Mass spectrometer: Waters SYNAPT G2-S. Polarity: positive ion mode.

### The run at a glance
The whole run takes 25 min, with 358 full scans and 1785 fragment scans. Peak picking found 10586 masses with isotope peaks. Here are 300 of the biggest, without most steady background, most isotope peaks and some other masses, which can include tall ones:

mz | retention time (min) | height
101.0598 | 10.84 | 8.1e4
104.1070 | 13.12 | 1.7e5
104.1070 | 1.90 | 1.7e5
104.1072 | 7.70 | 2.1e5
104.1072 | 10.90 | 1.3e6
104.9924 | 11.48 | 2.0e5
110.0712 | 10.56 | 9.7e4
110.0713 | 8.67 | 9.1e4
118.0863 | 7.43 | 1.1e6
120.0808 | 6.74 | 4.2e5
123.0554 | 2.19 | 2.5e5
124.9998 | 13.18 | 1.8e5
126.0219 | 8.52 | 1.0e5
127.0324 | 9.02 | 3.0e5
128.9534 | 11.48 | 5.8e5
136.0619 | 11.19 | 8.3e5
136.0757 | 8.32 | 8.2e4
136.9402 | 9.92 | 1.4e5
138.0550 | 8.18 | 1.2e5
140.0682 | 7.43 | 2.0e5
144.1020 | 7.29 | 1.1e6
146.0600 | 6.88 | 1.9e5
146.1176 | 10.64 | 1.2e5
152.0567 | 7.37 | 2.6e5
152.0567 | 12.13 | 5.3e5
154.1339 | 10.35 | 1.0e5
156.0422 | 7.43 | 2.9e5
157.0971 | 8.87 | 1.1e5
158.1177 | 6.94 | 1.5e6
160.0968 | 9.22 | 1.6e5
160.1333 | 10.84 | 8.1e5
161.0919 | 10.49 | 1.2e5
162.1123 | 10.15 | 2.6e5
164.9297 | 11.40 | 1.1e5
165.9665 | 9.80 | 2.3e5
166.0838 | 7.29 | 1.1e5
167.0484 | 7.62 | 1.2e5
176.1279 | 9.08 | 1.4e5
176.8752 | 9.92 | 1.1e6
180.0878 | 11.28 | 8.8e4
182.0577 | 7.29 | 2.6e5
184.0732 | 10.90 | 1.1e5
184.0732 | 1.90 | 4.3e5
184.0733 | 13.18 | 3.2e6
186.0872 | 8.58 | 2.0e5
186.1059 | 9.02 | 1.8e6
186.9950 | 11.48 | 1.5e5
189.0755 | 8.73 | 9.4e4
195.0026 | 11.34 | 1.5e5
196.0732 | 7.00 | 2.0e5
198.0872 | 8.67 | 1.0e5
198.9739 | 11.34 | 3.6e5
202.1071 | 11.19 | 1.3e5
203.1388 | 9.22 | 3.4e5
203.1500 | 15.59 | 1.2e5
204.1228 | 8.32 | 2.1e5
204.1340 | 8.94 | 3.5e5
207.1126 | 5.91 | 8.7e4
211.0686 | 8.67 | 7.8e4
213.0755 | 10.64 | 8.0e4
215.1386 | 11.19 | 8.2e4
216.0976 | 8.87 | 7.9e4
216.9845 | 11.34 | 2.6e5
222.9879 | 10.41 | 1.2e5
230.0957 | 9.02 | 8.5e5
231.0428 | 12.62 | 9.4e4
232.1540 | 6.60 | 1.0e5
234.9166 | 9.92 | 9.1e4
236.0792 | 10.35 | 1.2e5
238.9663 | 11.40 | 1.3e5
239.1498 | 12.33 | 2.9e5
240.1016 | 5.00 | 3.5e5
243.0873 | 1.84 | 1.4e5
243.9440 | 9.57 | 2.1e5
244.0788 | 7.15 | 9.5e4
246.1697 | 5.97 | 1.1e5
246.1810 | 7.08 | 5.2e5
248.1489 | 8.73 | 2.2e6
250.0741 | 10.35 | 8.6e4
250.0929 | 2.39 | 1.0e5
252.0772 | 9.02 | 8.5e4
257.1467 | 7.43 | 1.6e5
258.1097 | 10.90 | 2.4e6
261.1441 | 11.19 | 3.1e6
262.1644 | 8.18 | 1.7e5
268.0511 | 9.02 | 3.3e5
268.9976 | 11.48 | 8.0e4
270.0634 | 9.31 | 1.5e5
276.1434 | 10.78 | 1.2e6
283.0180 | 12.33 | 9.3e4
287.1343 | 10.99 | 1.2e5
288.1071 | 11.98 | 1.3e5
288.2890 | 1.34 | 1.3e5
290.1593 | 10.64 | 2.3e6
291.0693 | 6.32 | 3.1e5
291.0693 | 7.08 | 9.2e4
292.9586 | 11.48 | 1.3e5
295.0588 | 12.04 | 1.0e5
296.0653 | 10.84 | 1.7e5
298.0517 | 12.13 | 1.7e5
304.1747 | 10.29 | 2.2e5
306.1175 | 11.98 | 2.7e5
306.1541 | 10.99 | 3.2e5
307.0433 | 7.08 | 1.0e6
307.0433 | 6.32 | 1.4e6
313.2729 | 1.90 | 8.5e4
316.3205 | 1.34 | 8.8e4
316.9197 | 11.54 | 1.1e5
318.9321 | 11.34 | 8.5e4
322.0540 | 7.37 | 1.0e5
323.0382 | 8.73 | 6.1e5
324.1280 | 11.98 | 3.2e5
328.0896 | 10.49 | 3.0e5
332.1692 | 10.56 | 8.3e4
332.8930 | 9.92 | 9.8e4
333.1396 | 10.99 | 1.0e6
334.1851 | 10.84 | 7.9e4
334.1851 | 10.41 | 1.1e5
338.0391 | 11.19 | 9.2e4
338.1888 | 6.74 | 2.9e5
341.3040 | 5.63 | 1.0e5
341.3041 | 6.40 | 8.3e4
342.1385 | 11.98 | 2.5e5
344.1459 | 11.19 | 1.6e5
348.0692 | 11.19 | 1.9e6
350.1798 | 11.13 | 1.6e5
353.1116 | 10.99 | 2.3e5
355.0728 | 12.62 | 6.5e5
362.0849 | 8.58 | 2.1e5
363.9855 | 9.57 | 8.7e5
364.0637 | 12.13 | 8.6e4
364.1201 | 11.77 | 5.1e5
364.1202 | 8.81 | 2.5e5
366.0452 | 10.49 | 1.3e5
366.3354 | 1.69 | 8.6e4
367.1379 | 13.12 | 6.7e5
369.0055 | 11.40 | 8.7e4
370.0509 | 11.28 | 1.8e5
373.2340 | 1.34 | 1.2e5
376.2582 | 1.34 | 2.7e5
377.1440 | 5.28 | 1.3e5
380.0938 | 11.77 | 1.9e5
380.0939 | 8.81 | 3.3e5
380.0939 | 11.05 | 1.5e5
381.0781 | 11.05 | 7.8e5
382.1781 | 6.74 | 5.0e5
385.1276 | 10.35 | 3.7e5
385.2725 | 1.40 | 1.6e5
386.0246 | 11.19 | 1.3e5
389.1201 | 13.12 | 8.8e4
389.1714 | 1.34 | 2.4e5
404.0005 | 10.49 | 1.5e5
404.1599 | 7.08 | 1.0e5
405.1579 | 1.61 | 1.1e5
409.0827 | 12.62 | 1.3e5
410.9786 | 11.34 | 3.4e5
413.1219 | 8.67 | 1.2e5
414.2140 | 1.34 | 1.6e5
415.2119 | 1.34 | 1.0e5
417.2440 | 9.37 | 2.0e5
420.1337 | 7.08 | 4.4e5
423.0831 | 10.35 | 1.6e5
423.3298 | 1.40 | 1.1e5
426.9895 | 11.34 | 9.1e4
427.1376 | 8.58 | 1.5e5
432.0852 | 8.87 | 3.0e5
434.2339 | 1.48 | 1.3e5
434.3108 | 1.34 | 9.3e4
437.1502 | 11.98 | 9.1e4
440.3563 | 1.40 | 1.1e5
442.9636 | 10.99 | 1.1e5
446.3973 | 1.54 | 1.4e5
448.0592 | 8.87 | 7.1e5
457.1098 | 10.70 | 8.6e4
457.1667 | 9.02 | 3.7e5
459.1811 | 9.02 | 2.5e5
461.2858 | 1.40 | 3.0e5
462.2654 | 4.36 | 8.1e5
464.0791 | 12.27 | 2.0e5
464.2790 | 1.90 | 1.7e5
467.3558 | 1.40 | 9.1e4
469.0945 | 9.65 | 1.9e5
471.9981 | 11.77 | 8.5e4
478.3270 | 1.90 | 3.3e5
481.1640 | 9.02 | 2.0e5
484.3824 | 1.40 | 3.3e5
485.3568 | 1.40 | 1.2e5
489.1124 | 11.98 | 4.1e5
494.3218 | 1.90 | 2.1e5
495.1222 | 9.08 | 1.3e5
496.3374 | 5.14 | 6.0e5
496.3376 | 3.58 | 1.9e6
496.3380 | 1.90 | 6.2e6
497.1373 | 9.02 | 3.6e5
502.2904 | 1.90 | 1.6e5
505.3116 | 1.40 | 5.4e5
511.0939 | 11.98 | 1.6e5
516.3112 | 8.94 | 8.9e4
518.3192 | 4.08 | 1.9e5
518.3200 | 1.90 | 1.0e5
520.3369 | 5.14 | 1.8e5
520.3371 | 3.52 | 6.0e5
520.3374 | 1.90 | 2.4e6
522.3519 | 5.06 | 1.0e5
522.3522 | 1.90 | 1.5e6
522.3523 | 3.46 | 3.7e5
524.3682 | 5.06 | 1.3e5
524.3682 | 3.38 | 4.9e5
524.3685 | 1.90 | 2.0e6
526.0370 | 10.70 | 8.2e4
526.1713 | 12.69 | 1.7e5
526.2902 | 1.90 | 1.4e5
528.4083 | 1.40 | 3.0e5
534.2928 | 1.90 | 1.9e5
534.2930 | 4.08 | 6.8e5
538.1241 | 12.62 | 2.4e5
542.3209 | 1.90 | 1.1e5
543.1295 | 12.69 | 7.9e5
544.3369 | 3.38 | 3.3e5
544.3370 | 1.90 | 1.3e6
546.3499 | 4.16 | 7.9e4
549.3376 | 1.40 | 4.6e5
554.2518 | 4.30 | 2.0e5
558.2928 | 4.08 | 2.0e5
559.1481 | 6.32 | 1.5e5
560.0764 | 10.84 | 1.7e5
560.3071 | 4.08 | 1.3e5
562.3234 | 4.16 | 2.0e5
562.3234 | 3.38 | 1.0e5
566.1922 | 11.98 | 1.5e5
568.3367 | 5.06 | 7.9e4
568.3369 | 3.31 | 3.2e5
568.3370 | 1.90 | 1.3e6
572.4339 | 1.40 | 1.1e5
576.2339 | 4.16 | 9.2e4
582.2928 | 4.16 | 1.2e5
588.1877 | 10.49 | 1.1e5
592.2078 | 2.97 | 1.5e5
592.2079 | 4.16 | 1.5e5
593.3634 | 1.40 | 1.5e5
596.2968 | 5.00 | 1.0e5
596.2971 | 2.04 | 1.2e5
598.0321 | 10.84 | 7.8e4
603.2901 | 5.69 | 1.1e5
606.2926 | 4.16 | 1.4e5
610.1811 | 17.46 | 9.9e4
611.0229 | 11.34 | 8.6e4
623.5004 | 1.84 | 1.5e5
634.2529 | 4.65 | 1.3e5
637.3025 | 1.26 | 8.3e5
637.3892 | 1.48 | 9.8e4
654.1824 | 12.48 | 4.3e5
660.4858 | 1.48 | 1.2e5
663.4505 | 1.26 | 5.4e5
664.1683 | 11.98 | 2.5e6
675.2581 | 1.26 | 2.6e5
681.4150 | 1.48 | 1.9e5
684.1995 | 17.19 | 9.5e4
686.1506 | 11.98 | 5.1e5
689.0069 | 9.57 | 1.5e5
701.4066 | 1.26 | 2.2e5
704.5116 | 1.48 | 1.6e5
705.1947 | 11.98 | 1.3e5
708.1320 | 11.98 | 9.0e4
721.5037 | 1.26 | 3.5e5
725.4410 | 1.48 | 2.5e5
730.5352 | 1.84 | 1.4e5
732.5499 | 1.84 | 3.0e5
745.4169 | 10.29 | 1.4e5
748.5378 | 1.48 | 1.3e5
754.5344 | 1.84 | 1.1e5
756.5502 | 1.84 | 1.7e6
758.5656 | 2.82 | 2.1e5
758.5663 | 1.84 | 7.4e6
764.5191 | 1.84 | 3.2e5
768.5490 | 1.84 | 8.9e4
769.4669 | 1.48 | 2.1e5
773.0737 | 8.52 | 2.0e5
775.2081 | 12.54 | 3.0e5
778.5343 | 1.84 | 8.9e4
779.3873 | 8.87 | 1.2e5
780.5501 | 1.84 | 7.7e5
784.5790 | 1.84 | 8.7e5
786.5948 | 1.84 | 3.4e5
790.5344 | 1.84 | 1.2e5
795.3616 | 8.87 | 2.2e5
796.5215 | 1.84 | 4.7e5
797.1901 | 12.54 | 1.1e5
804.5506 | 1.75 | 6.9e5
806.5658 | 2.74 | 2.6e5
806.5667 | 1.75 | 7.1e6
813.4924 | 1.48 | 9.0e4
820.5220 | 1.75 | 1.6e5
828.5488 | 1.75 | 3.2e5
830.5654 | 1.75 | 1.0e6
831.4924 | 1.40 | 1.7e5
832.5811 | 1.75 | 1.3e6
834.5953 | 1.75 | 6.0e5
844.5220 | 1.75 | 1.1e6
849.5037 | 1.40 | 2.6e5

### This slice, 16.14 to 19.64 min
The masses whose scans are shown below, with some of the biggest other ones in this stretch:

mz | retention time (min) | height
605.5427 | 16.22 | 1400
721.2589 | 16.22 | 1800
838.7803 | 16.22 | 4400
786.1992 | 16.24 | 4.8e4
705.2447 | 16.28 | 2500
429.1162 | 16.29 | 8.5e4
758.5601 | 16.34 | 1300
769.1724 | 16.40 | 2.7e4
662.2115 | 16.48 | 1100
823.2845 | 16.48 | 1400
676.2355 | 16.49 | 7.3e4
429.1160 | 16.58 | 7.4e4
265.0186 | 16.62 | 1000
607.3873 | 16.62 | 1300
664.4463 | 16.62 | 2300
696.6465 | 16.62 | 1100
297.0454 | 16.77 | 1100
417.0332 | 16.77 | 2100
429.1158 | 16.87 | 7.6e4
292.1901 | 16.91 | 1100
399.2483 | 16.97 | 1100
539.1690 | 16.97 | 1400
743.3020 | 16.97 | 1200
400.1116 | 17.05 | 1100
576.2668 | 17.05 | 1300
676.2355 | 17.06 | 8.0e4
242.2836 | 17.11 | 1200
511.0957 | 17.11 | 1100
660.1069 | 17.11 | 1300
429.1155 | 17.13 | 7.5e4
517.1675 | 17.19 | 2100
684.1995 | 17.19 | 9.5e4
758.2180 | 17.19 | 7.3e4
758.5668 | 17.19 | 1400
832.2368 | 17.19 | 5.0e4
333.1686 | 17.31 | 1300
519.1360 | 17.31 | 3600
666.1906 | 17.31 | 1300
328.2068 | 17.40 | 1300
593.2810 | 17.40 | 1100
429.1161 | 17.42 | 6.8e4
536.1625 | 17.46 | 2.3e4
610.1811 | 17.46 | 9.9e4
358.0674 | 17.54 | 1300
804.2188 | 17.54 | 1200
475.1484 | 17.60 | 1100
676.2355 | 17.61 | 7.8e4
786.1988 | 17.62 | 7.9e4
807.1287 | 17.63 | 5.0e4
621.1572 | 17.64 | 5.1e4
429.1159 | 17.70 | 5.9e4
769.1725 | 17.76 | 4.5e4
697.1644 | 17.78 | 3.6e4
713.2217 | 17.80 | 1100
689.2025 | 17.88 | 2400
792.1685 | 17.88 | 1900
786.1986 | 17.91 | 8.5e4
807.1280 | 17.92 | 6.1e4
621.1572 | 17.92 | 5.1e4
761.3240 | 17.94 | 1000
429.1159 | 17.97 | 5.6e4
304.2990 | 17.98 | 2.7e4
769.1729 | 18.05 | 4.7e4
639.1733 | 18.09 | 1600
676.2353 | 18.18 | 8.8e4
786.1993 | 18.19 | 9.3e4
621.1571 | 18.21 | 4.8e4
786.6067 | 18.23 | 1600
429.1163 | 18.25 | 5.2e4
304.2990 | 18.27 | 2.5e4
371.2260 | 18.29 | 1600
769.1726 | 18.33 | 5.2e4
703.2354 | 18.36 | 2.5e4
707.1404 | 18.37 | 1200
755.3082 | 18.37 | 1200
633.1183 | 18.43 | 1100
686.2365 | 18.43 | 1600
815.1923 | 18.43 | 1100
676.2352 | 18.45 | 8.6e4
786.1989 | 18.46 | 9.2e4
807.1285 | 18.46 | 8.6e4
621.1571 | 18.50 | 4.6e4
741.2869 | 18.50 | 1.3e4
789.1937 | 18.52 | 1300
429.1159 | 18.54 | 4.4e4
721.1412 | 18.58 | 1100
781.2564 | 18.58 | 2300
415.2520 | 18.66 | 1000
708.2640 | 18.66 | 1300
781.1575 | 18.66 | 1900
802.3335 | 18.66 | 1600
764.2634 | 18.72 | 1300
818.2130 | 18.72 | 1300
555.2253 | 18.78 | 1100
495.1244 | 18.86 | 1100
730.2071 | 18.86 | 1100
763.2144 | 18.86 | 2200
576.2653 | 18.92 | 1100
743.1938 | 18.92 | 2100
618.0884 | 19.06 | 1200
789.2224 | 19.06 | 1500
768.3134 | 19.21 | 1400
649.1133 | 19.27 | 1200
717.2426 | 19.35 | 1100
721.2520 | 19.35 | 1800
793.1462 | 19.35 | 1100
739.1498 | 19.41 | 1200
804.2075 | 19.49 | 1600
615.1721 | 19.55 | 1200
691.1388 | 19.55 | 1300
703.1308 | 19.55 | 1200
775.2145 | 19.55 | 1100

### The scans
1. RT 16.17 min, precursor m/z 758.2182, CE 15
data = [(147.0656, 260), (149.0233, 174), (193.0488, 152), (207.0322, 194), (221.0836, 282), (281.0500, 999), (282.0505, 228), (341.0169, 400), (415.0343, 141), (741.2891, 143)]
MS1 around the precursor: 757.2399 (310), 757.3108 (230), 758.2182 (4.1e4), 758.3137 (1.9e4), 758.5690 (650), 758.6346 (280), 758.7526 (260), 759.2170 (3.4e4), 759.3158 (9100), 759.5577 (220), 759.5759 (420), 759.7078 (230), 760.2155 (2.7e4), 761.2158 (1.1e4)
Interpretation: Reads as siloxane background ion. (p = 0.95)

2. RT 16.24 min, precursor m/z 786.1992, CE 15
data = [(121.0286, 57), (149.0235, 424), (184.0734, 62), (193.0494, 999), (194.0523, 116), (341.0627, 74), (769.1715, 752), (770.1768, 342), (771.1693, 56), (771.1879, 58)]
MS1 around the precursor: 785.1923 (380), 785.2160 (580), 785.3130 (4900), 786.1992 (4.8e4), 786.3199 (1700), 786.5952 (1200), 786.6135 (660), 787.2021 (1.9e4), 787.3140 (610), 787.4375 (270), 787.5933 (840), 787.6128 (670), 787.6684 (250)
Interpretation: Tentatively O=C1OCCOC(=O)c2ccc(cc2)C(=O)OCCOC(=O)c2ccc(cc2)C(=O)OCCOC(=O)c2ccc(cc2)C(=O)OCCOC(=O)c2ccc1cc2 (C40H32O16, [M+NH4]+). (p = 0.53).
Annotated peaks: 121.0286 = C7H5O2+; 149.0235 = C8H5O3+; 193.0494 = C10H9O4+
Ranked candidates for C40H32O16 [M+NH4]+: 0.53 O=C1OCCOC(=O)c2ccc(cc2)C(=O)OCCOC(=O)c2ccc(cc2)C(=O)OCCOC(=O)c2ccc(cc2)C(=O)OCCOC(=O)c2ccc1cc2; 0.47 none of these

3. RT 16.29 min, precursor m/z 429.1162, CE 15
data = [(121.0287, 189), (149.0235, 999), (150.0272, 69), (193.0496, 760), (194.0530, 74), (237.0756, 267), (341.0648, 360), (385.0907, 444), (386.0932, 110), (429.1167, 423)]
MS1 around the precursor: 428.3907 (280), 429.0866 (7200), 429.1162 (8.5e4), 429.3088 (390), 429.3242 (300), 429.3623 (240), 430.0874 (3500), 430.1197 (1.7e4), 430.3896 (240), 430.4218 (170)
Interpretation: C22H21O9+; most likely C22H20O9 as [M+H]+. No structure assigned. (p = 0.95). Likely class: Carboxylic acids and derivatives.
Annotated peaks: 121.0287 = C7H5O2+; 149.0235 = C8H5O3+; 193.0496 = C10H9O4+; 237.0756 = C12H13O5+ loss of C10H8O4; 341.0648 = C18H13O7+ loss of C4H8O2; 385.0907 = C20H17O8+ loss of C2H4O; 429.1167 = precursor

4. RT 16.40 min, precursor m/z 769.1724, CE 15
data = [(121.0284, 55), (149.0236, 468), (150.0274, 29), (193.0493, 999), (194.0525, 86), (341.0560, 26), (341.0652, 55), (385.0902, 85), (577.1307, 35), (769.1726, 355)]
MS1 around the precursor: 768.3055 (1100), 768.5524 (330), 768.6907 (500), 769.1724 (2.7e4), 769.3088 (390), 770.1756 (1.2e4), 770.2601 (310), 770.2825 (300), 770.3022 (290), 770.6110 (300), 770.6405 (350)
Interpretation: Tentatively O=C1OCCOC(=O)c2ccc(cc2)C(=O)OCCOC(=O)c2ccc(cc2)C(=O)OCCOC(=O)c2ccc(cc2)C(=O)OCCOC(=O)c2ccc1cc2 (C40H32O16, [M+H]+). (p = 0.54).
Annotated peaks: 121.0284 = C7H5O2+; 149.0236 = C8H5O3+; 193.0493 = C10H9O4+; 341.0652 = C18H13O7+; 385.0902 = C20H17O8+; 769.1726 = precursor
Ranked candidates for C40H32O16 [M+H]+: 0.54 O=C1OCCOC(=O)c2ccc(cc2)C(=O)OCCOC(=O)c2ccc(cc2)C(=O)OCCOC(=O)c2ccc(cc2)C(=O)OCCOC(=O)c2ccc1cc2; 0.46 none of these

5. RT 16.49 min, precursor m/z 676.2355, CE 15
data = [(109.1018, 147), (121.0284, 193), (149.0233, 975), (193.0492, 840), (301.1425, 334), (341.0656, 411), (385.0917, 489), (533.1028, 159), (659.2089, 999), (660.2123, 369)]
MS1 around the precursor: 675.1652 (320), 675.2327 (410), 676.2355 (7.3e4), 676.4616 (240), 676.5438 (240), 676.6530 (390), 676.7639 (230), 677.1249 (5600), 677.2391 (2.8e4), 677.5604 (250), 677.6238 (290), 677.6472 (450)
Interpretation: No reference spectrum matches. Ranked ion formulas (unconfirmed): C28H42N3O14S+, score 0.14.

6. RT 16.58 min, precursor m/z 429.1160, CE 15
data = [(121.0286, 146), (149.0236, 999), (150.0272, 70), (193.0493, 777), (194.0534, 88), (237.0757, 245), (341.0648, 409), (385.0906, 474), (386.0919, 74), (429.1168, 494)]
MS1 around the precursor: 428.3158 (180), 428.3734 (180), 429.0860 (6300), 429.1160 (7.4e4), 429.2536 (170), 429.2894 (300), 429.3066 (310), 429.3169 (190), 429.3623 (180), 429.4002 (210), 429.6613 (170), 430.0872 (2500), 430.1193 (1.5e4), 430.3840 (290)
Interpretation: C22H21O9+; most likely C22H20O9 as [M+H]+. No structure assigned. (p = 0.95). Likely class: Carboxylic acids and derivatives.
Annotated peaks: 121.0286 = C7H5O2+; 149.0236 = C8H5O3+; 193.0493 = C10H9O4+; 237.0757 = C12H13O5+ loss of C10H8O4; 341.0648 = C18H13O7+ loss of C4H8O2; 385.0906 = C20H17O8+ loss of C2H4O; 429.1168 = precursor

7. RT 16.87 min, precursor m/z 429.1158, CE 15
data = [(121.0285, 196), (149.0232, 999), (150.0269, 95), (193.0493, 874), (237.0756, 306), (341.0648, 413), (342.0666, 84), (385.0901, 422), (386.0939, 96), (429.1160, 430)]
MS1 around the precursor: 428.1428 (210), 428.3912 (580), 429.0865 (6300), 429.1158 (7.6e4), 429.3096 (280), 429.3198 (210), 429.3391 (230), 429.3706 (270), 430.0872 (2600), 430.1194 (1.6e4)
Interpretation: C22H21O9+; most likely C22H20O9 as [M+H]+. No structure assigned. (p = 0.95).
Annotated peaks: 121.0285 = C7H5O2+; 149.0232 = C8H5O3+; 193.0493 = C10H9O4+; 237.0756 = C12H13O5+ loss of C10H8O4; 341.0648 = C18H13O7+ loss of C4H8O2; 429.1160 = precursor

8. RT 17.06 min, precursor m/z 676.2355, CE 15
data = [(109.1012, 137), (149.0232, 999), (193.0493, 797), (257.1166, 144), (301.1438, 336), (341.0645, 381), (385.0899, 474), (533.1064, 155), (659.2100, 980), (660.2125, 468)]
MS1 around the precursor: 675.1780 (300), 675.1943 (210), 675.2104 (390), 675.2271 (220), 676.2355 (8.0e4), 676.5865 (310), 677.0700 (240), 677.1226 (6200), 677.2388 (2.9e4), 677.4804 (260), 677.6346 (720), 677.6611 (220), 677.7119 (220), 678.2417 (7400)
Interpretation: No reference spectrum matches. Formula: undetermined. Low-mass fragments fit 109.1012 C8H13+.

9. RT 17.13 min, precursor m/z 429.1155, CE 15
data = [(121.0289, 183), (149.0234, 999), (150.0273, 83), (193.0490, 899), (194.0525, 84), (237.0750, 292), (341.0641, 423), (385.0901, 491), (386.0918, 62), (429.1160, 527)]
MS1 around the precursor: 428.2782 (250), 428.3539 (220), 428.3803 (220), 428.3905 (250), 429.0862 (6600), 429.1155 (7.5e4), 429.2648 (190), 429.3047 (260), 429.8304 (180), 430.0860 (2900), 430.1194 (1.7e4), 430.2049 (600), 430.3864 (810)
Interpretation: C22H21O9+; most likely C22H20O9 as [M+H]+. No structure assigned. (p = 0.95).
Annotated peaks: 121.0289 = C7H5O2+; 149.0234 = C8H5O3+; 193.0490 = C10H9O4+; 237.0750 = C12H13O5+ loss of C10H8O4; 341.0641 = C18H13O7+ loss of C4H8O2; 429.1160 = precursor

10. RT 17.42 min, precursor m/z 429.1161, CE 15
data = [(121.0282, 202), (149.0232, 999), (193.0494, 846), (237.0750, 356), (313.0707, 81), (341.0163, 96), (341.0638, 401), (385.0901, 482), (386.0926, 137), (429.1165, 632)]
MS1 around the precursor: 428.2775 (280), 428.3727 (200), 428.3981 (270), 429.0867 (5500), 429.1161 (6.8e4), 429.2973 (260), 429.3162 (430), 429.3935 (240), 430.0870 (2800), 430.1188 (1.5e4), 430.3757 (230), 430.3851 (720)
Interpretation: C22H21O9+; most likely C22H20O9 as [M+H]+. No structure assigned. (p = 0.95).
Annotated peaks: 121.0282 = C7H5O2+; 149.0232 = C8H5O3+; 193.0494 = C10H9O4+; 237.0750 = C12H13O5+ loss of C10H8O4; 313.0707 = C17H13O6+ loss of C5H8O3; 429.1165 = precursor

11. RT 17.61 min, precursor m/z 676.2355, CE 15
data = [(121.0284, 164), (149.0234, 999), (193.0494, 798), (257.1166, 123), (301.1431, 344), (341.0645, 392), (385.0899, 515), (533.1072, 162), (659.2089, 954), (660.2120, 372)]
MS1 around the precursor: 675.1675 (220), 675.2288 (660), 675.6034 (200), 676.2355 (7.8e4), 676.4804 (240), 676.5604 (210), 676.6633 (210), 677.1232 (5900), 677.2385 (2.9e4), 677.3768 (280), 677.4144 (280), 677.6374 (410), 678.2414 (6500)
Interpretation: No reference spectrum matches. Ranked ion formulas (unconfirmed): C28H42N3O14S+, score 0.26.

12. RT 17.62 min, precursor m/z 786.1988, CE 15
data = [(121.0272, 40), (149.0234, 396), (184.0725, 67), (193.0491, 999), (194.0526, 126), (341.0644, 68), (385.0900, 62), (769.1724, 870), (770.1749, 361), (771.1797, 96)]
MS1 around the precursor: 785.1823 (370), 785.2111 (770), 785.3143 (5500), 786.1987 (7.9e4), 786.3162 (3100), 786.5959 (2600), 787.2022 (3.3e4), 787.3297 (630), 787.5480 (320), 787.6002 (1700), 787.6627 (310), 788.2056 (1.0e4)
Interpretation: Tentatively O=C1OCCOC(=O)c2ccc(cc2)C(=O)OCCOC(=O)c2ccc(cc2)C(=O)OCCOC(=O)c2ccc(cc2)C(=O)OCCOC(=O)c2ccc1cc2 (C40H32O16, [M+NH4]+). (p = 0.53).
Annotated peaks: 149.0234 = C8H5O3+; 193.0491 = C10H9O4+; 341.0644 = C18H13O7+
Ranked candidates for C40H32O16 [M+NH4]+: 0.53 O=C1OCCOC(=O)c2ccc(cc2)C(=O)OCCOC(=O)c2ccc(cc2)C(=O)OCCOC(=O)c2ccc(cc2)C(=O)OCCOC(=O)c2ccc1cc2; 0.47 none of these

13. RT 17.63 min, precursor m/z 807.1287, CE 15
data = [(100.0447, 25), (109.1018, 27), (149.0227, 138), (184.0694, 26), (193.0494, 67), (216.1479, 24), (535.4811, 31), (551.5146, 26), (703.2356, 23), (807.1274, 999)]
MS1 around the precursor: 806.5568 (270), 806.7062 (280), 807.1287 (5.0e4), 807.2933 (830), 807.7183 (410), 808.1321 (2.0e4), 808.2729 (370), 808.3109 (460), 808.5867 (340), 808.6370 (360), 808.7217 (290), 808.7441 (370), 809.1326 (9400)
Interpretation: Ion formula probably C40H32KO16+. Another ion of the same compound would help confirm this.

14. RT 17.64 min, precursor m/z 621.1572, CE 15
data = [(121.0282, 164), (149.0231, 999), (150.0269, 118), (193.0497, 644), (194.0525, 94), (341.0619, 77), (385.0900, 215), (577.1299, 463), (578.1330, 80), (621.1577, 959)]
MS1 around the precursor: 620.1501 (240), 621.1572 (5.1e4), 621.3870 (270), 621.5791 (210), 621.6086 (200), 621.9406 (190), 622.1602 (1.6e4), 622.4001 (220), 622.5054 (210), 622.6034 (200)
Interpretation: Tentatively O=C1OCCOCCOC(=O)c2ccc(cc2)C(=O)OCCOC(=O)c2ccc(cc2)C(=O)OCCOC(=O)c2ccc1cc2 (C32H28O13, [M+H]+). (p = 0.57).
Annotated peaks: 121.0282 = C7H5O2+; 149.0231 = C8H5O3+; 193.0497 = C10H9O4+; 621.1577 = precursor
Ranked candidates for C32H28O13 [M+H]+: 0.57 O=C1OCCOCCOC(=O)c2ccc(cc2)C(=O)OCCOC(=O)c2ccc(cc2)C(=O)OCCOC(=O)c2ccc1cc2; 0.43 none of these

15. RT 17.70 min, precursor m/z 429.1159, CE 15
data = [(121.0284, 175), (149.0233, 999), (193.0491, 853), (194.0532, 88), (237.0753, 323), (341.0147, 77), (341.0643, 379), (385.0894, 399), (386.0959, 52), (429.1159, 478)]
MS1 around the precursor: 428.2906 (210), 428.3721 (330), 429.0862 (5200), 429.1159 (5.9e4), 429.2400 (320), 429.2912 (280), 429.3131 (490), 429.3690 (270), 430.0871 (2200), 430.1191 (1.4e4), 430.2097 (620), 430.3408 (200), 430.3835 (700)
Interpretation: C22H21O9+; most likely C22H20O9 as [M+H]+. No structure assigned. (p = 0.94).
Annotated peaks: 121.0284 = C7H5O2+; 149.0233 = C8H5O3+; 193.0491 = C10H9O4+; 237.0753 = C12H13O5+ loss of C10H8O4; 341.0643 = C18H13O7+ loss of C4H8O2; 429.1159 = precursor

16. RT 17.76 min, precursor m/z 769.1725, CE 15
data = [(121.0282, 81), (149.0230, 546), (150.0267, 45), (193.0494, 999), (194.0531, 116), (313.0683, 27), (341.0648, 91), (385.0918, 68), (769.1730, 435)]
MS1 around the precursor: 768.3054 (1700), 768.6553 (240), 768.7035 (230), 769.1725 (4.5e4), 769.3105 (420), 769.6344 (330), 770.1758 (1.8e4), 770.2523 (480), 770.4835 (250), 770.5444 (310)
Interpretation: Tentatively O=C1OCCOC(=O)c2ccc(cc2)C(=O)OCCOC(=O)c2ccc(cc2)C(=O)OCCOC(=O)c2ccc(cc2)C(=O)OCCOC(=O)c2ccc1cc2 (C40H32O16, [M+H]+). (p = 0.54).
Annotated peaks: 121.0282 = C7H5O2+; 149.0230 = C8H5O3+; 193.0494 = C10H9O4+; 341.0648 = C18H13O7+; 385.0918 = C20H17O8+; 769.1730 = precursor
Ranked candidates for C40H32O16 [M+H]+: 0.54 O=C1OCCOC(=O)c2ccc(cc2)C(=O)OCCOC(=O)c2ccc(cc2)C(=O)OCCOC(=O)c2ccc(cc2)C(=O)OCCOC(=O)c2ccc1cc2; 0.46 none of these

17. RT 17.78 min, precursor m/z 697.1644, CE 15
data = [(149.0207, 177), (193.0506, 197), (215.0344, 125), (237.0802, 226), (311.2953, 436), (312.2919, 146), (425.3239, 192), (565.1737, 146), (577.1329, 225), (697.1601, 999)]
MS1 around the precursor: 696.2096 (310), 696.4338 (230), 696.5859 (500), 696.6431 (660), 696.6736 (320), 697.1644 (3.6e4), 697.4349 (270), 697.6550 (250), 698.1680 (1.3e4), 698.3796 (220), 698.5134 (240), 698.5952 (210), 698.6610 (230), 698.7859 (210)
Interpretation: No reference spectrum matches. Formula: undetermined.

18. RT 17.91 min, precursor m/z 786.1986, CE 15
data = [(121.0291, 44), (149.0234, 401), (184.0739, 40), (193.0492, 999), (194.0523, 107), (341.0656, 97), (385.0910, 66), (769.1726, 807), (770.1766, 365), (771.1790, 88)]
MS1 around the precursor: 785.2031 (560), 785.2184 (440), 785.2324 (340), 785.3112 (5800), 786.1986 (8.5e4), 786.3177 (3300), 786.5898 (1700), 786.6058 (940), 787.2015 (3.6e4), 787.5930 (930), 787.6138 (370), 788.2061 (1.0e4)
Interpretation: Tentatively O=C1OCCOC(=O)c2ccc(cc2)C(=O)OCCOC(=O)c2ccc(cc2)C(=O)OCCOC(=O)c2ccc(cc2)C(=O)OCCOC(=O)c2ccc1cc2 (C40H32O16, [M+NH4]+). (p = 0.53).
Annotated peaks: 121.0291 = C7H5O2+; 149.0234 = C8H5O3+; 193.0492 = C10H9O4+; 341.0656 = C18H13O7+; 385.0910 = C20H17O8+
Ranked candidates for C40H32O16 [M+NH4]+: 0.53 O=C1OCCOC(=O)c2ccc(cc2)C(=O)OCCOC(=O)c2ccc(cc2)C(=O)OCCOC(=O)c2ccc(cc2)C(=O)OCCOC(=O)c2ccc1cc2; 0.47 none of these

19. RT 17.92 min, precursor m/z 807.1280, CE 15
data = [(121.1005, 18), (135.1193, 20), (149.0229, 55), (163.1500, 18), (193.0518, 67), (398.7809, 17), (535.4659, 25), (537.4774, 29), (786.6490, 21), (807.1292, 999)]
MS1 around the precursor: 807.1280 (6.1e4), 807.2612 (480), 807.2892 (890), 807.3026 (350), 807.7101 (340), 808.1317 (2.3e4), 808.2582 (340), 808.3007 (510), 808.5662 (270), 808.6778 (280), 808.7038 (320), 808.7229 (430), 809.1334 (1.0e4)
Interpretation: Ion formula probably C40H32KO16+. Another ion of the same compound would help confirm this.

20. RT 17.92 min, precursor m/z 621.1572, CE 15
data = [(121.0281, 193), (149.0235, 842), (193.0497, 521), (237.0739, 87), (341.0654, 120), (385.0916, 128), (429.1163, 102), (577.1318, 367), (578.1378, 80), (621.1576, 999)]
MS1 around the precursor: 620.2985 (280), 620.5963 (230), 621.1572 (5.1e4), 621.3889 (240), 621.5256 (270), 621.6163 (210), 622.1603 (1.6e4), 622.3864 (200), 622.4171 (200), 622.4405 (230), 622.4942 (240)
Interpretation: Tentatively O=C1OCCOCCOC(=O)c2ccc(cc2)C(=O)OCCOC(=O)c2ccc(cc2)C(=O)OCCOC(=O)c2ccc1cc2 (C32H28O13, [M+H]+). (p = 0.56).
Annotated peaks: 121.0281 = C7H5O2+; 149.0235 = C8H5O3+; 193.0497 = C10H9O4+; 341.0654 = C18H13O7+; 385.0916 = C20H17O8+; 429.1163 = C22H21O9+ loss of C10H8O4; 577.1318 = C30H25O12+ loss of C2H4O; 621.1576 = precursor
Ranked candidates for C32H28O13 [M+H]+: 0.56 O=C1OCCOCCOC(=O)c2ccc(cc2)C(=O)OCCOC(=O)c2ccc(cc2)C(=O)OCCOC(=O)c2ccc1cc2; 0.44 none of these

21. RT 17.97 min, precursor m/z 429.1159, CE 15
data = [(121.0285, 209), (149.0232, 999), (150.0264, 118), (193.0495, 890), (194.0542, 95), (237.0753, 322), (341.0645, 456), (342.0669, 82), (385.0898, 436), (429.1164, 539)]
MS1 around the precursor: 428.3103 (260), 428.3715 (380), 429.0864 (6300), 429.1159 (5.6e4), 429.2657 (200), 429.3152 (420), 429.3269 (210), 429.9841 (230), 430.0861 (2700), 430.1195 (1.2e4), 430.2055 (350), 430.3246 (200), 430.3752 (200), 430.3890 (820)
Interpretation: C22H21O9+; most likely C22H20O9 as [M+H]+. No structure assigned. (p = 0.95). Likely class: Carboxylic acids and derivatives.
Annotated peaks: 121.0285 = C7H5O2+; 149.0232 = C8H5O3+; 193.0495 = C10H9O4+; 237.0753 = C12H13O5+ loss of C10H8O4; 341.0645 = C18H13O7+ loss of C4H8O2; 429.1164 = precursor

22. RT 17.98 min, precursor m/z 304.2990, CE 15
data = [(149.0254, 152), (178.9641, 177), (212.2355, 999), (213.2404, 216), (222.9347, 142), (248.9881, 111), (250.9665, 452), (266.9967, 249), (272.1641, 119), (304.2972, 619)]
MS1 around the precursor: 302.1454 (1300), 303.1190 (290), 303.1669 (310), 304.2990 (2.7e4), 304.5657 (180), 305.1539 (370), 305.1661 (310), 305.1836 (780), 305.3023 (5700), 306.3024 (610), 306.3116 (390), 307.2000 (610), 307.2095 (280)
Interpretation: Ion formula probably C21H38N+.

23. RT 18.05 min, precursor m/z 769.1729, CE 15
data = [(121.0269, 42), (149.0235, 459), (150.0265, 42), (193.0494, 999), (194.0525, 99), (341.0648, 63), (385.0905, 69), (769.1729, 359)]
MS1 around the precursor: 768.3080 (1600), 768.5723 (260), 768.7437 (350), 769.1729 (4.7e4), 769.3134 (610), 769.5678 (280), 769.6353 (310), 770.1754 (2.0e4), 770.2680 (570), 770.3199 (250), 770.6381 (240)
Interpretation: Tentatively O=C1OCCOC(=O)c2ccc(cc2)C(=O)OCCOC(=O)c2ccc(cc2)C(=O)OCCOC(=O)c2ccc(cc2)C(=O)OCCOC(=O)c2ccc1cc2 (C40H32O16, [M+H]+). (p = 0.54).
Annotated peaks: 149.0235 = C8H5O3+; 193.0494 = C10H9O4+; 341.0648 = C18H13O7+; 385.0905 = C20H17O8+; 769.1729 = precursor
Ranked candidates for C40H32O16 [M+H]+: 0.54 O=C1OCCOC(=O)c2ccc(cc2)C(=O)OCCOC(=O)c2ccc(cc2)C(=O)OCCOC(=O)c2ccc(cc2)C(=O)OCCOC(=O)c2ccc1cc2; 0.46 none of these

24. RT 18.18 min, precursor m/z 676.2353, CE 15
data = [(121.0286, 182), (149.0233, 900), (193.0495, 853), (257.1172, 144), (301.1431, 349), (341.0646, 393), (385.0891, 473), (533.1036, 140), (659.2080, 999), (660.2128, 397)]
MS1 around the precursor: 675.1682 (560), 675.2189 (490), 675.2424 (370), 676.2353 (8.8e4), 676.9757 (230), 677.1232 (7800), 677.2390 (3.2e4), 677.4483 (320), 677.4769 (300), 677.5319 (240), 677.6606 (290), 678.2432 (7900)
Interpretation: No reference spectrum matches. Formula: undetermined.

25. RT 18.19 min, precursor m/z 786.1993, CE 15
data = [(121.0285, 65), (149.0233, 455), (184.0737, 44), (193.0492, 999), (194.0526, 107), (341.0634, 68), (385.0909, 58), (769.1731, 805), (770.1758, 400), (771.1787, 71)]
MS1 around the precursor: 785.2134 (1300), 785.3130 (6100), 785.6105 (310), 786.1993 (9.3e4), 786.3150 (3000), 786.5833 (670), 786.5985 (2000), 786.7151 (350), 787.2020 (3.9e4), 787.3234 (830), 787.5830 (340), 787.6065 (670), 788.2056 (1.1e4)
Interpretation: Tentatively O=C1OCCOC(=O)c2ccc(cc2)C(=O)OCCOC(=O)c2ccc(cc2)C(=O)OCCOC(=O)c2ccc(cc2)C(=O)OCCOC(=O)c2ccc1cc2 (C40H32O16, [M+NH4]+). (p = 0.53).
Annotated peaks: 121.0285 = C7H5O2+; 149.0233 = C8H5O3+; 193.0492 = C10H9O4+; 385.0909 = C20H17O8+; 769.1731 = C40H33O16+ loss of NH3
Ranked candidates for C40H32O16 [M+NH4]+: 0.53 O=C1OCCOC(=O)c2ccc(cc2)C(=O)OCCOC(=O)c2ccc(cc2)C(=O)OCCOC(=O)c2ccc(cc2)C(=O)OCCOC(=O)c2ccc1cc2; 0.47 none of these

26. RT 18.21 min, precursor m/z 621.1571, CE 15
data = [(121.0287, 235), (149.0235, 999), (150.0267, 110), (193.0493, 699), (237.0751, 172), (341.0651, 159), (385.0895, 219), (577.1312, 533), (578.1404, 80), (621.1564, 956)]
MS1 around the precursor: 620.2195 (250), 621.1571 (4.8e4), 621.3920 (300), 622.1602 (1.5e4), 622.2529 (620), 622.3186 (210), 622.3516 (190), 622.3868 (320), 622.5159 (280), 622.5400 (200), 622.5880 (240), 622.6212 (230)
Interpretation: Tentatively O=C1OCCOCCOC(=O)c2ccc(cc2)C(=O)OCCOC(=O)c2ccc(cc2)C(=O)OCCOC(=O)c2ccc1cc2 (C32H28O13, [M+H]+). (p = 0.57).
Annotated peaks: 121.0287 = C7H5O2+; 149.0235 = C8H5O3+; 193.0493 = C10H9O4+; 237.0751 = C12H13O5+; 341.0651 = C18H13O7+; 621.1564 = precursor
Ranked candidates for C32H28O13 [M+H]+: 0.57 O=C1OCCOCCOC(=O)c2ccc(cc2)C(=O)OCCOC(=O)c2ccc(cc2)C(=O)OCCOC(=O)c2ccc1cc2; 0.43 none of these

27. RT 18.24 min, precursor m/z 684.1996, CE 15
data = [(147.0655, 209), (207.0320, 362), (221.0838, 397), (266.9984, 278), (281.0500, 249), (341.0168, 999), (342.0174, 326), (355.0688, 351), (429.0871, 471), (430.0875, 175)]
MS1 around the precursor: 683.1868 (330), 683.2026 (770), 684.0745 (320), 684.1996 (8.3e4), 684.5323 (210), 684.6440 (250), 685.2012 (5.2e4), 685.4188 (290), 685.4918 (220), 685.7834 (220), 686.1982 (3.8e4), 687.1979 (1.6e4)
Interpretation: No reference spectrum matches. Formula: undetermined. Low-mass fragments fit 147.0655 C6H11O4+.

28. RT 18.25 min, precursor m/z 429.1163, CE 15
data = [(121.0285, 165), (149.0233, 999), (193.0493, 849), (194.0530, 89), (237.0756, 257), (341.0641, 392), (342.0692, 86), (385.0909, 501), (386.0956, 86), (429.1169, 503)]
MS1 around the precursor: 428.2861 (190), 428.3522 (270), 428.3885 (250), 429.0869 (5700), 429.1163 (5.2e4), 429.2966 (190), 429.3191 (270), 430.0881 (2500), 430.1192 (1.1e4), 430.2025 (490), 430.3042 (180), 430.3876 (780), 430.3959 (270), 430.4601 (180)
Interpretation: C22H21O9+; most likely C22H20O9 as [M+H]+. No structure assigned. (p = 0.95). Likely class: Carboxylic acids and derivatives.
Annotated peaks: 121.0285 = C7H5O2+; 149.0233 = C8H5O3+; 193.0493 = C10H9O4+; 237.0756 = C12H13O5+ loss of C10H8O4; 341.0641 = C18H13O7+ loss of C4H8O2; 385.0909 = C20H17O8+ loss of C2H4O; 429.1169 = precursor

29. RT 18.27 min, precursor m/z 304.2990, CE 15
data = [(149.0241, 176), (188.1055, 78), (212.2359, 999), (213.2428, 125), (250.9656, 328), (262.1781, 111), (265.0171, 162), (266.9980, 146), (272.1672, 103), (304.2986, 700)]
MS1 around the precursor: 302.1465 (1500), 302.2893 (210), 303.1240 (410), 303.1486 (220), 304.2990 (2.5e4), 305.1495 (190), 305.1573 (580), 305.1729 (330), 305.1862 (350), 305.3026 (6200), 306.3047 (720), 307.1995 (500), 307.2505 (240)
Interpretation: Ion formula probably C21H38N+.

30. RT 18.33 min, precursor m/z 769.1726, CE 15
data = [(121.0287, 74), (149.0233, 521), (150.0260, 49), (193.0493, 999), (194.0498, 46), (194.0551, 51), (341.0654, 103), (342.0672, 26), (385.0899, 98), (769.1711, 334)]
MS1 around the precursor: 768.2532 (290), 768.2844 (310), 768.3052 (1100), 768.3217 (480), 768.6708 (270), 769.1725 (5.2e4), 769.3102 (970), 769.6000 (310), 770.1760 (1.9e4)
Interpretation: Tentatively O=C1OCCOC(=O)c2ccc(cc2)C(=O)OCCOC(=O)c2ccc(cc2)C(=O)OCCOC(=O)c2ccc(cc2)C(=O)OCCOC(=O)c2ccc1cc2 (C40H32O16, [M+H]+). (p = 0.54).
Annotated peaks: 121.0287 = C7H5O2+; 149.0233 = C8H5O3+; 193.0493 = C10H9O4+; 341.0654 = C18H13O7+; 769.1711 = precursor
Ranked candidates for C40H32O16 [M+H]+: 0.54 O=C1OCCOC(=O)c2ccc(cc2)C(=O)OCCOC(=O)c2ccc(cc2)C(=O)OCCOC(=O)c2ccc(cc2)C(=O)OCCOC(=O)c2ccc1cc2; 0.46 none of these

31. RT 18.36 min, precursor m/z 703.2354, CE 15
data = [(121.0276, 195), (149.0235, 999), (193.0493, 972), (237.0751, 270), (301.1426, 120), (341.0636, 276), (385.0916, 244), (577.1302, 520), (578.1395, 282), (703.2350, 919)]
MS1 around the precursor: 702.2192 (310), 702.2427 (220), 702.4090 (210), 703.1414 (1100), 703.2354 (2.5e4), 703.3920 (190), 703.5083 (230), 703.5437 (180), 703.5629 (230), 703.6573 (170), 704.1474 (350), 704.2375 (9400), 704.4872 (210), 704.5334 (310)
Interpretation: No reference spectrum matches. Formula: undetermined.

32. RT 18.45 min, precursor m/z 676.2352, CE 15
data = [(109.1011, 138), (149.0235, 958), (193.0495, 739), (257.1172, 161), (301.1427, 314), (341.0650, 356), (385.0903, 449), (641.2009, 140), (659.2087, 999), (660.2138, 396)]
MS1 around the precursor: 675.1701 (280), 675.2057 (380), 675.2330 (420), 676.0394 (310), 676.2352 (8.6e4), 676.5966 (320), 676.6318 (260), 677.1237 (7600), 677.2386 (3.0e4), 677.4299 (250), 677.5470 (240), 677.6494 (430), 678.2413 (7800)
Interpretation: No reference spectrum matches. Formula: undetermined. Losses from the precursor: H2O + NH3 to 641.2009. Low-mass fragments fit 109.1011 C8H13+.

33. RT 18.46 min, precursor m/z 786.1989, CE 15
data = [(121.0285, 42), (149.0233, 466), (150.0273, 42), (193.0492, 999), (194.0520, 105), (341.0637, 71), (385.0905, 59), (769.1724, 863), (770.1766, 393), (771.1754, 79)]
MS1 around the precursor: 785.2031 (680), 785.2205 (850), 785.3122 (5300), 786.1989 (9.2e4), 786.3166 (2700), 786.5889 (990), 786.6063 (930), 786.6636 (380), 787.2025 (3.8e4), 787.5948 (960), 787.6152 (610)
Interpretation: Tentatively O=C1OCCOC(=O)c2ccc(cc2)C(=O)OCCOC(=O)c2ccc(cc2)C(=O)OCCOC(=O)c2ccc(cc2)C(=O)OCCOC(=O)c2ccc1cc2 (C40H32O16, [M+NH4]+). (p = 0.53).
Annotated peaks: 121.0285 = C7H5O2+; 149.0233 = C8H5O3+; 193.0492 = C10H9O4+; 385.0905 = C20H17O8+
Ranked candidates for C40H32O16 [M+NH4]+: 0.53 O=C1OCCOC(=O)c2ccc(cc2)C(=O)OCCOC(=O)c2ccc(cc2)C(=O)OCCOC(=O)c2ccc(cc2)C(=O)OCCOC(=O)c2ccc1cc2; 0.47 none of these

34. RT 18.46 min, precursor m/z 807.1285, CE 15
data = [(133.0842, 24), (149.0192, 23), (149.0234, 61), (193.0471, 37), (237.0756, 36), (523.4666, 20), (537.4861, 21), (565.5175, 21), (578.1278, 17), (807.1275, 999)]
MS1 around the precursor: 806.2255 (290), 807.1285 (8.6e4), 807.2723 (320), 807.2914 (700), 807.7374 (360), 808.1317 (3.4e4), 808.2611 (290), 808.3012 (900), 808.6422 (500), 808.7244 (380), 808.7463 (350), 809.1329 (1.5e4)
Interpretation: Ion formula probably C40H32KO16+. Another ion of the same compound would help confirm this.

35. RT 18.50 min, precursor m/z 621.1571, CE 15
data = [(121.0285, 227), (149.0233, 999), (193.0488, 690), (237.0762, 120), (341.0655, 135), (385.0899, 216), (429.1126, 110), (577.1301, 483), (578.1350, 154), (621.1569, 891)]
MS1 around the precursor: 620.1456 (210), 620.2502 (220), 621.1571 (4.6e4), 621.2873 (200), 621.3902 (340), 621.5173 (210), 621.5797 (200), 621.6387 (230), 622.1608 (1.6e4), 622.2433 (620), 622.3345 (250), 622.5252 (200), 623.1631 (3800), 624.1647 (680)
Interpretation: Tentatively O=C1OCCOCCOC(=O)c2ccc(cc2)C(=O)OCCOC(=O)c2ccc(cc2)C(=O)OCCOC(=O)c2ccc1cc2 (C32H28O13, [M+H]+). (p = 0.57).
Annotated peaks: 121.0285 = C7H5O2+; 149.0233 = C8H5O3+; 193.0488 = C10H9O4+; 237.0762 = C12H13O5+; 341.0655 = C18H13O7+; 429.1126 = C29H17O4+; 621.1569 = precursor
Ranked candidates for C32H28O13 [M+H]+: 0.57 O=C1OCCOCCOC(=O)c2ccc(cc2)C(=O)OCCOC(=O)c2ccc(cc2)C(=O)OCCOC(=O)c2ccc1cc2; 0.43 none of these

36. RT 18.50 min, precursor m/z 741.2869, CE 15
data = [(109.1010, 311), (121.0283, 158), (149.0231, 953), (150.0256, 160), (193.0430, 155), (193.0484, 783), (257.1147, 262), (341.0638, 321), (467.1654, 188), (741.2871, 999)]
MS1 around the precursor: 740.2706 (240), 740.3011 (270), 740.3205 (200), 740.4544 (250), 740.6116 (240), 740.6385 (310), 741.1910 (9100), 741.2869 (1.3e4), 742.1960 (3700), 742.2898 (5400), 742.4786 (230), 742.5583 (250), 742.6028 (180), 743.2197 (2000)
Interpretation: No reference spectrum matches. Formula: undetermined. Low-mass fragments fit 109.1010 C8H13+. The spectrum may be mixed.

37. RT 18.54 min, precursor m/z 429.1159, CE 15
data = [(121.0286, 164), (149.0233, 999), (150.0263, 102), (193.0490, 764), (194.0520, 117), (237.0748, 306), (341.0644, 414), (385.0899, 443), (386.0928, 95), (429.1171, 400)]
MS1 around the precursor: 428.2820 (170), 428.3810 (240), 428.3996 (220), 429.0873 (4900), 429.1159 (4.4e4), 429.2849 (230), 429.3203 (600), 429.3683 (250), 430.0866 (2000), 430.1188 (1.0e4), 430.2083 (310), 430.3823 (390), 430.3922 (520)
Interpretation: C22H21O9+; most likely C22H20O9 as [M+H]+. No structure assigned. (p = 0.95).
Annotated peaks: 121.0286 = C7H5O2+; 149.0233 = C8H5O3+; 193.0490 = C10H9O4+; 237.0748 = C12H13O5+ loss of C10H8O4; 341.0644 = C18H13O7+ loss of C4H8O2; 429.1171 = precursor

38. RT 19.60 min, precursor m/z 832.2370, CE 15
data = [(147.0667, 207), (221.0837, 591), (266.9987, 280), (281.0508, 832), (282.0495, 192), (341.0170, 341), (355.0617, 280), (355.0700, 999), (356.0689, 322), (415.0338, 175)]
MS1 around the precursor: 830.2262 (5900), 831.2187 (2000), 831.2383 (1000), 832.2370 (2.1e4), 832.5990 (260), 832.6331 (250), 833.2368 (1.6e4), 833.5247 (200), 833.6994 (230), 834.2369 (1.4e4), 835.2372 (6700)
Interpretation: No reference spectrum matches. Formula: undetermined. Low-mass fragments fit 147.0667 C7H7N4+.

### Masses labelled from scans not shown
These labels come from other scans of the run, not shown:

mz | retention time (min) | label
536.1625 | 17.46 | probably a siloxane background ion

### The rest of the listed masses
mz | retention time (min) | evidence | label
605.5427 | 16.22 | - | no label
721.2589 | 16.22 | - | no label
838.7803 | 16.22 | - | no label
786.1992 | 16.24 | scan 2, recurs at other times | tentatively O=C1OCCOC(=O)c2ccc(cc2)C(=O)OCCOC(=O)c2ccc(cc2)C(=O)OCCOC(=O)c2ccc(cc2)C(=O)OCCOC(=O)c2ccc1cc2, C40H32O16 [M+NH4]+, usually a lab contaminant (perhaps background, or a peak's tail)
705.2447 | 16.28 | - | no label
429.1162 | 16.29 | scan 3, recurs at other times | probably C22H20O9 [M+H]+ (perhaps background, or a peak's tail)
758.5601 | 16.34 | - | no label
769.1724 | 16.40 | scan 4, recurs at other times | tentatively O=C1OCCOC(=O)c2ccc(cc2)C(=O)OCCOC(=O)c2ccc(cc2)C(=O)OCCOC(=O)c2ccc(cc2)C(=O)OCCOC(=O)c2ccc1cc2, C40H32O16 [M+H]+, usually a lab contaminant (perhaps background, or a peak's tail)
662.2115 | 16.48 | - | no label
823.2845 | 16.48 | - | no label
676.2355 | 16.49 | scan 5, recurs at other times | no label (perhaps background, or a peak's tail)
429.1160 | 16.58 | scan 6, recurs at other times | probably C22H20O9 [M+H]+ (perhaps background, or a peak's tail)
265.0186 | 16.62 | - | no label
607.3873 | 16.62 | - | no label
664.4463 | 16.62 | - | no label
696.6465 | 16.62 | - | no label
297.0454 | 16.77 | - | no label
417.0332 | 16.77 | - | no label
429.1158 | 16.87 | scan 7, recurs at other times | probably C22H20O9 [M+H]+ (perhaps background, or a peak's tail)
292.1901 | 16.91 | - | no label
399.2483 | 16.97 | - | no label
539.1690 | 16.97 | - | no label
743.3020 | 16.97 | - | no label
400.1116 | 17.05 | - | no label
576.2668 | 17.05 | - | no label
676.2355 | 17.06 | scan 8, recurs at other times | no label (perhaps background, or a peak's tail)
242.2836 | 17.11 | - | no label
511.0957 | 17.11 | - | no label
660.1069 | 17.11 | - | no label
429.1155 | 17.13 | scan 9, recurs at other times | probably C22H20O9 [M+H]+ (perhaps background, or a peak's tail)
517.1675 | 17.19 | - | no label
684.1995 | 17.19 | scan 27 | no label
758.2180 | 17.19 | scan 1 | probably a siloxane background ion
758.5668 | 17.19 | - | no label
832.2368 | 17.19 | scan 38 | no label
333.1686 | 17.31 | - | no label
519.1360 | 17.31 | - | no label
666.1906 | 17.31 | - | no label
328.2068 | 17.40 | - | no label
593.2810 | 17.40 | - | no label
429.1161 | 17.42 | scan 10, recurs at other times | probably C22H20O9 [M+H]+ (perhaps background, or a peak's tail)
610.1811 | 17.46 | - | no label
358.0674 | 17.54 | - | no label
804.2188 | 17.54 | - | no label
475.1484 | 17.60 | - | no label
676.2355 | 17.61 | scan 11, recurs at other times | no label (perhaps background, or a peak's tail)
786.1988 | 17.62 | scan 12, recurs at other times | tentatively O=C1OCCOC(=O)c2ccc(cc2)C(=O)OCCOC(=O)c2ccc(cc2)C(=O)OCCOC(=O)c2ccc(cc2)C(=O)OCCOC(=O)c2ccc1cc2, C40H32O16 [M+NH4]+, usually a lab contaminant (perhaps background, or a peak's tail)
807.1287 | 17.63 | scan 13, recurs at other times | tentatively C40H32KO16+ (perhaps background, or a peak's tail)
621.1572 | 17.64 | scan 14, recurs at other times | tentatively O=C1OCCOCCOC(=O)c2ccc(cc2)C(=O)OCCOC(=O)c2ccc(cc2)C(=O)OCCOC(=O)c2ccc1cc2, C32H28O13 [M+H]+, usually a lab contaminant (perhaps background, or a peak's tail)
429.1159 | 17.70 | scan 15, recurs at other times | probably C22H20O9 [M+H]+ (perhaps background, or a peak's tail)
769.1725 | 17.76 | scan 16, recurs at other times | tentatively O=C1OCCOC(=O)c2ccc(cc2)C(=O)OCCOC(=O)c2ccc(cc2)C(=O)OCCOC(=O)c2ccc(cc2)C(=O)OCCOC(=O)c2ccc1cc2, C40H32O16 [M+H]+, usually a lab contaminant (perhaps background, or a peak's tail)
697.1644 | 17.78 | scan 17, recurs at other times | no label (perhaps background, or a peak's tail)
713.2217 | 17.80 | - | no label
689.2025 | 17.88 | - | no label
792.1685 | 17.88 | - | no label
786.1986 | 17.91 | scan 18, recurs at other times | tentatively O=C1OCCOC(=O)c2ccc(cc2)C(=O)OCCOC(=O)c2ccc(cc2)C(=O)OCCOC(=O)c2ccc(cc2)C(=O)OCCOC(=O)c2ccc1cc2, C40H32O16 [M+NH4]+, usually a lab contaminant (perhaps background, or a peak's tail)
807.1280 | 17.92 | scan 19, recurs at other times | tentatively C40H32KO16+ (perhaps background, or a peak's tail)
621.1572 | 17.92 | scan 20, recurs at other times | tentatively O=C1OCCOCCOC(=O)c2ccc(cc2)C(=O)OCCOC(=O)c2ccc(cc2)C(=O)OCCOC(=O)c2ccc1cc2, C32H28O13 [M+H]+, usually a lab contaminant (perhaps background, or a peak's tail)
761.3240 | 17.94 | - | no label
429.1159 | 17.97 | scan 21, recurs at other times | probably C22H20O9 [M+H]+ (perhaps background, or a peak's tail)
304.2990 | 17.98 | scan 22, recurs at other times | tentatively C21H38N+ (perhaps background, or a peak's tail)
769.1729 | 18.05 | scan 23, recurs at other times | tentatively O=C1OCCOC(=O)c2ccc(cc2)C(=O)OCCOC(=O)c2ccc(cc2)C(=O)OCCOC(=O)c2ccc(cc2)C(=O)OCCOC(=O)c2ccc1cc2, C40H32O16 [M+H]+, usually a lab contaminant (perhaps background, or a peak's tail)
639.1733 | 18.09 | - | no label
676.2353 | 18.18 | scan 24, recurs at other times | no label (perhaps background, or a peak's tail)
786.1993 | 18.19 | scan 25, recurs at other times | tentatively O=C1OCCOC(=O)c2ccc(cc2)C(=O)OCCOC(=O)c2ccc(cc2)C(=O)OCCOC(=O)c2ccc(cc2)C(=O)OCCOC(=O)c2ccc1cc2, C40H32O16 [M+NH4]+, usually a lab contaminant (perhaps background, or a peak's tail)
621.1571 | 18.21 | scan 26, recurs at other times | tentatively O=C1OCCOCCOC(=O)c2ccc(cc2)C(=O)OCCOC(=O)c2ccc(cc2)C(=O)OCCOC(=O)c2ccc1cc2, C32H28O13 [M+H]+, usually a lab contaminant (perhaps background, or a peak's tail)
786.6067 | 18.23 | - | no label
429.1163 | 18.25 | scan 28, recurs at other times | probably C22H20O9 [M+H]+ (perhaps background, or a peak's tail)
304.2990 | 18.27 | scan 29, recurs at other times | tentatively C21H38N+ (perhaps background, or a peak's tail)
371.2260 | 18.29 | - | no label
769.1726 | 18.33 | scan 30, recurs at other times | tentatively O=C1OCCOC(=O)c2ccc(cc2)C(=O)OCCOC(=O)c2ccc(cc2)C(=O)OCCOC(=O)c2ccc(cc2)C(=O)OCCOC(=O)c2ccc1cc2, C40H32O16 [M+H]+, usually a lab contaminant (perhaps background, or a peak's tail)
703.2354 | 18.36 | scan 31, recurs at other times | no label (perhaps background, or a peak's tail)
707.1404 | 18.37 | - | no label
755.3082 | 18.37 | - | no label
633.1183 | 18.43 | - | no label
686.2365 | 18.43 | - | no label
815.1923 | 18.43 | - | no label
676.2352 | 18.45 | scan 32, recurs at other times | no label (perhaps background, or a peak's tail)
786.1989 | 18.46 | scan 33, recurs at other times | tentatively O=C1OCCOC(=O)c2ccc(cc2)C(=O)OCCOC(=O)c2ccc(cc2)C(=O)OCCOC(=O)c2ccc(cc2)C(=O)OCCOC(=O)c2ccc1cc2, C40H32O16 [M+NH4]+, usually a lab contaminant (perhaps background, or a peak's tail)
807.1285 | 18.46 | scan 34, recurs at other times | tentatively C40H32KO16+ (perhaps background, or a peak's tail)
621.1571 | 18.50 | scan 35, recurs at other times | tentatively O=C1OCCOCCOC(=O)c2ccc(cc2)C(=O)OCCOC(=O)c2ccc(cc2)C(=O)OCCOC(=O)c2ccc1cc2, C32H28O13 [M+H]+, usually a lab contaminant (perhaps background, or a peak's tail)
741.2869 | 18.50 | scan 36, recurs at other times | no label (perhaps background, or a peak's tail)
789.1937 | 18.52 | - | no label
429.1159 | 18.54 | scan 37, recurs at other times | probably C22H20O9 [M+H]+ (perhaps background, or a peak's tail)
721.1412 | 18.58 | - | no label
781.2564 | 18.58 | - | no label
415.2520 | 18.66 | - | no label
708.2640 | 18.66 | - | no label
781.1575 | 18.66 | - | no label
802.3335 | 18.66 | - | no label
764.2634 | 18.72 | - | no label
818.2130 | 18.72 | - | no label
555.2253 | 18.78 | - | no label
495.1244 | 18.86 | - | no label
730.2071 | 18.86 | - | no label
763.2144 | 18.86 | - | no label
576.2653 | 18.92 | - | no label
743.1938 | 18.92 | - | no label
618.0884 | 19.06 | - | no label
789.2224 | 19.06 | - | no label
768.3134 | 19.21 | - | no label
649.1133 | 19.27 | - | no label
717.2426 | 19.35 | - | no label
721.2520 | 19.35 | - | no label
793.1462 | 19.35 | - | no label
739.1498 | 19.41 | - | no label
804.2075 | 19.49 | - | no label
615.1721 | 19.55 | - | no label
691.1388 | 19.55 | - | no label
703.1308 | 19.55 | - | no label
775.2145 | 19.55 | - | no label